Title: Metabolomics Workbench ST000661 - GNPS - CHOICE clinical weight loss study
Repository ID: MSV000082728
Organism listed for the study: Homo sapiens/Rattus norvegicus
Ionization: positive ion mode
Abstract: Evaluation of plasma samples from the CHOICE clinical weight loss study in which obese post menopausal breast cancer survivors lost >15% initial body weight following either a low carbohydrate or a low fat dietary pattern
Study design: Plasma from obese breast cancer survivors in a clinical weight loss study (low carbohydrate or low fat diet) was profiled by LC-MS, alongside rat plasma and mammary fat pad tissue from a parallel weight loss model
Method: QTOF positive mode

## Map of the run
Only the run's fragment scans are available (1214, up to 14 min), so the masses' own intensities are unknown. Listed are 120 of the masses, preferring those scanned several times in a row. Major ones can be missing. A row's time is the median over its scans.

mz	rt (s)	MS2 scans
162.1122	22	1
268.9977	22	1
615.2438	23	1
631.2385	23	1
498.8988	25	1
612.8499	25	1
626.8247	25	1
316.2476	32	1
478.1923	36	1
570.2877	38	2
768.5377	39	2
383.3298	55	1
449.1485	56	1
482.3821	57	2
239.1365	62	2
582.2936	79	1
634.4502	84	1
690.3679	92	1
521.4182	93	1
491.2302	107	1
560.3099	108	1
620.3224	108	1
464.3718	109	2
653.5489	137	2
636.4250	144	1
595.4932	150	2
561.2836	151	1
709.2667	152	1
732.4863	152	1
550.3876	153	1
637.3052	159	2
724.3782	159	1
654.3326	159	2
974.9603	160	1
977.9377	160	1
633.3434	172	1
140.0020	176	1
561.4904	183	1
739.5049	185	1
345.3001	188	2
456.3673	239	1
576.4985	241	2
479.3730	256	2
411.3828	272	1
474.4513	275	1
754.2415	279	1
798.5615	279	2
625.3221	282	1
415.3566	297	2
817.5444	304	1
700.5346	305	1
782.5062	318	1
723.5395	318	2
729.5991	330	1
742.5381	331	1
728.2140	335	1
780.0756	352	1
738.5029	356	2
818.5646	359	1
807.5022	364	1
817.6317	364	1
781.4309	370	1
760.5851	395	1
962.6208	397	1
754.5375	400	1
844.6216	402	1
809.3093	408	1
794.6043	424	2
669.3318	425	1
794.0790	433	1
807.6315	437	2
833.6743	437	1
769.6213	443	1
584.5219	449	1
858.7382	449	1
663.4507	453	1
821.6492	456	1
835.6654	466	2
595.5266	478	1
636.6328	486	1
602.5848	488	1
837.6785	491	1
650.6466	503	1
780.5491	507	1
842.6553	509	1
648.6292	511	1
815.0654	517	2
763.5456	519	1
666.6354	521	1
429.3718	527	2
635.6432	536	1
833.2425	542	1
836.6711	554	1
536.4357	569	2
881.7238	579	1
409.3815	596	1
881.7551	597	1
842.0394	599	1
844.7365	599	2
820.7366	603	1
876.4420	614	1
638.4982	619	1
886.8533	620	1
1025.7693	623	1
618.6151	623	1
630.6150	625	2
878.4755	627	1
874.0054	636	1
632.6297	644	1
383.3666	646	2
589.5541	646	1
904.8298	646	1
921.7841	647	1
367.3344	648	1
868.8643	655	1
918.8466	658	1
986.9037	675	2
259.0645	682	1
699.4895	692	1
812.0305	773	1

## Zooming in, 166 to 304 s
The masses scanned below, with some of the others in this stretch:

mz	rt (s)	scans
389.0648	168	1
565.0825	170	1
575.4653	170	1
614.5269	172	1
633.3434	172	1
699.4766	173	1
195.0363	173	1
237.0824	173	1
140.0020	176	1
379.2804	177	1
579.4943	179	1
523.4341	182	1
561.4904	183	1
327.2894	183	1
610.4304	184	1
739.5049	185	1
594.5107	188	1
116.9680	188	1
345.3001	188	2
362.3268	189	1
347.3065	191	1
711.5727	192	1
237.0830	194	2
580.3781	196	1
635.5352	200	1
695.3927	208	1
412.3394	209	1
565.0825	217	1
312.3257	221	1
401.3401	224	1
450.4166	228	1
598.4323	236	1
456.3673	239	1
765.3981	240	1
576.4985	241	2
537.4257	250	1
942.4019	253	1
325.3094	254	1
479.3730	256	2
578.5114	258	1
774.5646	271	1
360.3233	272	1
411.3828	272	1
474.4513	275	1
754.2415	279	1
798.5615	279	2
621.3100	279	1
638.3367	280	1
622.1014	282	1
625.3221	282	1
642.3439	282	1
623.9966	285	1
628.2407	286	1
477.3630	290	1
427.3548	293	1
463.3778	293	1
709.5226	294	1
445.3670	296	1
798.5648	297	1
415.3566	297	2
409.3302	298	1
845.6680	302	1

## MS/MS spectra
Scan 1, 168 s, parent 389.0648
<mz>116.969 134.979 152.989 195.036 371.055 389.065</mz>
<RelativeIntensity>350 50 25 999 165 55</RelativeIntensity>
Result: Possibly a dimer of the ion at 195.036. Losses from the precursor: H2O to 371.055.

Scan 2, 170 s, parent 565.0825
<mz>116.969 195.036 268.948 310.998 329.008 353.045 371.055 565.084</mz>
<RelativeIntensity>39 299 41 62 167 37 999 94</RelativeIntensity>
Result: Formula candidates: C27H22N2O8PS+, score 0.10.

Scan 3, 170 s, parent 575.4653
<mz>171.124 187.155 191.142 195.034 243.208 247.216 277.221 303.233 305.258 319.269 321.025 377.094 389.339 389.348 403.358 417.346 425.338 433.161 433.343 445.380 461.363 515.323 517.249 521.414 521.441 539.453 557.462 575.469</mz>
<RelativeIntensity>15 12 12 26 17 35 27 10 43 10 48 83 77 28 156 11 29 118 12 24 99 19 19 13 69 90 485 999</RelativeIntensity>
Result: Ion formula probably C36H63O5+. A better scan would help confirm this. Estimated probability 0.78.
Annotated peaks:
- 403.358 C27H47O2+ (C9H16O3 lost)
- 461.363 C29H49O4+ (C7H14O lost)
- 557.462 C36H61O4+ (H2O lost)
- 575.469 C36H63O5+ (precursor)

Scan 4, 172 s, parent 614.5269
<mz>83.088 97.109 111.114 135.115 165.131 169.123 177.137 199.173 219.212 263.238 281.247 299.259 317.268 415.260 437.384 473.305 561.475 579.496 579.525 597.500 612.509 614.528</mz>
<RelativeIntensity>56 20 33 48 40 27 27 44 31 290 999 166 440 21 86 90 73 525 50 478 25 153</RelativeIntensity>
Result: Losses from the precursor: NH3 to 597.500, H2O + NH3 to 579.496.

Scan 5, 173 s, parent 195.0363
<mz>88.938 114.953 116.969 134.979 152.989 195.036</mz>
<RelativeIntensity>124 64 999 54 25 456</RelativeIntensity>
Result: Likely inorganic or metal-containing ion. Estimated probability 0.80.

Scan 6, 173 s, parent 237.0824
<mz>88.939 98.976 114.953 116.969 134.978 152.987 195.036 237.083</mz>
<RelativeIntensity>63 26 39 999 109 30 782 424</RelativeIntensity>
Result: Likely inorganic or metal-containing ion. Estimated probability 0.93.

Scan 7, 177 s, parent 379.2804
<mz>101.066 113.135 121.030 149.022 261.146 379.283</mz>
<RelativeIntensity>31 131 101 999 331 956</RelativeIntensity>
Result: Lipid MG 18:1 (C21H40O4, [M+Na]+); chains and positions are not fixed. Another ion of the same compound would help confirm this. Estimated probability 0.90.

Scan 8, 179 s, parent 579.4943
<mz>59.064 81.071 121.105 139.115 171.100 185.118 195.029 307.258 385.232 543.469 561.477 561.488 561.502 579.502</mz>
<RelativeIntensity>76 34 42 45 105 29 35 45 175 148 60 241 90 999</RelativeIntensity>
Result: Ion formula probably C36H67O5+. A better scan would help confirm this.

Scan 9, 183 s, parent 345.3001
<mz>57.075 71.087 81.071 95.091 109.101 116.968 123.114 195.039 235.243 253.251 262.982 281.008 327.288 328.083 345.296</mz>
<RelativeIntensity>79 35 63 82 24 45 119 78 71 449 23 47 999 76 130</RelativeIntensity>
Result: A weak lead: MG 17:0, C20H40O4, [M+H]+. Estimated probability 0.61.
Annotated peaks:
- 81.071 C6H9+
- 235.243 C17H31+
- 253.251 C17H33O+ (C3H8O3 lost)
- 327.288 C20H39O3+ (H2O lost)

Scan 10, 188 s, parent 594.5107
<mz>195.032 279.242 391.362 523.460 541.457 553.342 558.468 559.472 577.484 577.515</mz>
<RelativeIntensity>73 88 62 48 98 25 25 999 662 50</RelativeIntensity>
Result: C36H68NO5+; most likely C36H64O5 as [M+NH4]+. No structure assigned. Estimated probability 0.85.
Annotated peaks:
- 559.472 C36H63O4+ (H2O + NH3 lost)
- 577.484 C36H65O5+ (NH3 lost)

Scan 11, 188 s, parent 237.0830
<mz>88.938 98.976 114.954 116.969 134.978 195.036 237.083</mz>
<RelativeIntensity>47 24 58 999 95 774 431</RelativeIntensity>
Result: Likely inorganic or metal-containing ion. Estimated probability 0.93.

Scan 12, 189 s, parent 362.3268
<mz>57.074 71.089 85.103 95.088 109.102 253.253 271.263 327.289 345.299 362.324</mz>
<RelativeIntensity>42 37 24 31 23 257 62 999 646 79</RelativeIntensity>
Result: Comes out with scan 9, and together they fit one molecule, C20H40O4, as [M+H]+ there and [M+NH4]+ here. Probably MG 17:0, C20H40O4, as [M+NH4]+. Estimated probability 0.83.
Annotated peaks:
- 253.253 C17H33O+
- 271.263 C17H35O2+ (C3H9NO2 lost)
- 327.289 C20H39O3+ (H2O + NH3 lost)
- 345.299 C20H41O4+ (NH3 lost)
- 362.324 C20H44NO4+ (precursor)

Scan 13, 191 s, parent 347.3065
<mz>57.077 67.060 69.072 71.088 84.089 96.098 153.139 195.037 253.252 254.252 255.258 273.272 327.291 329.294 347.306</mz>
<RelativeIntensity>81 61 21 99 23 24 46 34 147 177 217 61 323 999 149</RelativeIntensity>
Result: Ion formula probably C20H41O4+. What was isolated is the M+2 isotope of that ion.

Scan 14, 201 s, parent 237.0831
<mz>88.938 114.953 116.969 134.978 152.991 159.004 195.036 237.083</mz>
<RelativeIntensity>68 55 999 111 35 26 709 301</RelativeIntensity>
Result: Likely inorganic or metal-containing ion. Estimated probability 0.93.

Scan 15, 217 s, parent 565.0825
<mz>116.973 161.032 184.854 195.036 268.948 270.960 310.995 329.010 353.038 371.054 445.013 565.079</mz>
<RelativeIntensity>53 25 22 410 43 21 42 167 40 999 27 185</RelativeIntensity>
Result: Formula candidates: C16H27N2O16P2+, score 0.23.

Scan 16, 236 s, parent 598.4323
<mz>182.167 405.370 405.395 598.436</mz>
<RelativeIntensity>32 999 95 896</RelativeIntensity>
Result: Composition C33H60NO8+; not identified further. A better scan would help confirm this.

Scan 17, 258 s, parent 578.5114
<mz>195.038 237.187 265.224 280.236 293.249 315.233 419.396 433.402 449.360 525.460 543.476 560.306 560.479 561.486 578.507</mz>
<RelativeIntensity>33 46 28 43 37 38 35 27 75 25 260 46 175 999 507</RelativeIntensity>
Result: Losses from the precursor: NH3 to 561.486, H2O + NH3 to 543.476.

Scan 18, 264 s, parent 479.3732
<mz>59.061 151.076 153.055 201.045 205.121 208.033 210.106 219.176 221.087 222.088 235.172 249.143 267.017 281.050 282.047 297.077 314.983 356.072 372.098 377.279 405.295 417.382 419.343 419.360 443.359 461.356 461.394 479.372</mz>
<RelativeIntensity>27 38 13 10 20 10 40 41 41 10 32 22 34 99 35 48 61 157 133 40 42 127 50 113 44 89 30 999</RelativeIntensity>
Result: Ion formula probably C29H51O5+. A better scan would help confirm this.

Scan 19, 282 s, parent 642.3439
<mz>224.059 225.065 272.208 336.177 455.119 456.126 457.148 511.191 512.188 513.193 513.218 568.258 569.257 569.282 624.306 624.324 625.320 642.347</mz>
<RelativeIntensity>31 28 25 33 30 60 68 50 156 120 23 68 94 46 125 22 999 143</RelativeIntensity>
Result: Losses from the precursor: NH3 to 625.320. Formula candidates: C27H52N3O14+, score 0.13.

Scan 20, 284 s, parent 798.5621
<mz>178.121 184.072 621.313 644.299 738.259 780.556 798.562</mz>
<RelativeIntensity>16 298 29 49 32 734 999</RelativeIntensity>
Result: C44H81NO9P+; most likely C44H80NO9P as [M+H]+. No structure assigned. Estimated probability 0.88.
Annotated peaks:
- 184.072 C5H15NO4P+
- 780.556 C44H79NO8P+ (H2O lost)
- 798.562 C44H81NO9P+ (precursor)

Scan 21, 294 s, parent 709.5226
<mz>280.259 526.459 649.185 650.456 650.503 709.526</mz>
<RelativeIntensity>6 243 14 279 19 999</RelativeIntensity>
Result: C38H75N2NaO6P+; most likely C38H75N2O6P as [M+Na]+. No structure assigned. Estimated probability 0.91.
Annotated peaks:
- 650.456 C35H66NNaO6P+ (C3H9N lost)
- 709.526 C38H75N2NaO6P+ (precursor)

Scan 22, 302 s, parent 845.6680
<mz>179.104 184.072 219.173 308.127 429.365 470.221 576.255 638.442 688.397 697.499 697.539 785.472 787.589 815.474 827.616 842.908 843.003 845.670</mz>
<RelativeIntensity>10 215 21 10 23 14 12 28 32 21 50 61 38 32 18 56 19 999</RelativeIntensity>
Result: Ion formula probably C47H94N2O8P+. A better scan would help confirm this.

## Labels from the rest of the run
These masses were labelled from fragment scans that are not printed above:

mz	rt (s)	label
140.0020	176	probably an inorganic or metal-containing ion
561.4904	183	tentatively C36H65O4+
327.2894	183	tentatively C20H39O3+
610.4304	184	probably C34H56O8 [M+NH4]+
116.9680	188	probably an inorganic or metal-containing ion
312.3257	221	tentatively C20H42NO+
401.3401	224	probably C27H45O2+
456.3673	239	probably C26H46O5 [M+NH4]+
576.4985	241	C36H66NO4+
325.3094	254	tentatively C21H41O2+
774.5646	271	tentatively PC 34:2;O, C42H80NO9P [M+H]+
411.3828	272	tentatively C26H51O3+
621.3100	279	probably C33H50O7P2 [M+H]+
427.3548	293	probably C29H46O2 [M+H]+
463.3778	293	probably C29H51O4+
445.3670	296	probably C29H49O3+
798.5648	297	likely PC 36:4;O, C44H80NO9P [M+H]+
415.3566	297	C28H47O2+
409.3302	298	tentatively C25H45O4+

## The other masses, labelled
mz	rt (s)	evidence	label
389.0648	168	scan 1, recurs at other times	no label (perhaps background, or a peak's tail)
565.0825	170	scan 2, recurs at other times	no label (perhaps background, or a peak's tail)
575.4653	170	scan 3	tentatively C36H63O5+
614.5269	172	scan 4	no label
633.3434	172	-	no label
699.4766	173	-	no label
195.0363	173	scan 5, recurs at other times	probably an inorganic or metal-containing ion (perhaps background, or a peak's tail)
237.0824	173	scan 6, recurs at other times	probably an inorganic or metal-containing ion (perhaps background, or a peak's tail)
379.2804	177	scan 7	likely MG 18:1, C21H40O4 [M+Na]+
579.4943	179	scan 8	tentatively C36H67O5+
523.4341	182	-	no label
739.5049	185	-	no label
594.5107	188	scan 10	probably C36H64O5 [M+NH4]+
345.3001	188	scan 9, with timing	probably [M+H]+ of the molecule that gives 362.3268 (likely MG 17:0)
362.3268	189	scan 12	likely MG 17:0, C20H40O4 [M+NH4]+
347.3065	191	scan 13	perhaps an isotope peak of C20H41O4+
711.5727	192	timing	probably [2M+Na]+ of the molecule that gives 362.3268 (likely MG 17:0)
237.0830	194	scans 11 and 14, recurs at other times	probably an inorganic or metal-containing ion (perhaps background, or a peak's tail)
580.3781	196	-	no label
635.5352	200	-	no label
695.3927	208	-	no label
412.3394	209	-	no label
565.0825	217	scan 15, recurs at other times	no label (perhaps background, or a peak's tail)
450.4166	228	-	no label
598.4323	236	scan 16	probably C33H60NO8+
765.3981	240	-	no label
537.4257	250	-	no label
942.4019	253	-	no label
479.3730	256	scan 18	tentatively C29H51O5+
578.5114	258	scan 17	no label
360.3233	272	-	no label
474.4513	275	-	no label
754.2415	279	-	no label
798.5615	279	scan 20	probably C44H80NO9P [M+H]+
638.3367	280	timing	probably [M+NH4]+ of the molecule that gives 621.3100 (C33H50O7P2)
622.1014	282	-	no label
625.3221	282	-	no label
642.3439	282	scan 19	no label
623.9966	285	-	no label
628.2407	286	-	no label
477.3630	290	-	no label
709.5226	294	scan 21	probably C38H75N2O6P [M+Na]+
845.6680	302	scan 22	tentatively C47H94N2O8P+

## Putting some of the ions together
- At 189 s, 3 masses probably come from one molecule, likely MG 17:0 (C20H40O4): 362.3268 [M+NH4]+, 345.3001 [M+H]+ and 711.5727 [2M+Na]+.
- At 279 s, 2 masses probably come from one molecule, C33H50O7P2: 621.3100 [M+H]+ and 638.3367 [M+NH4]+.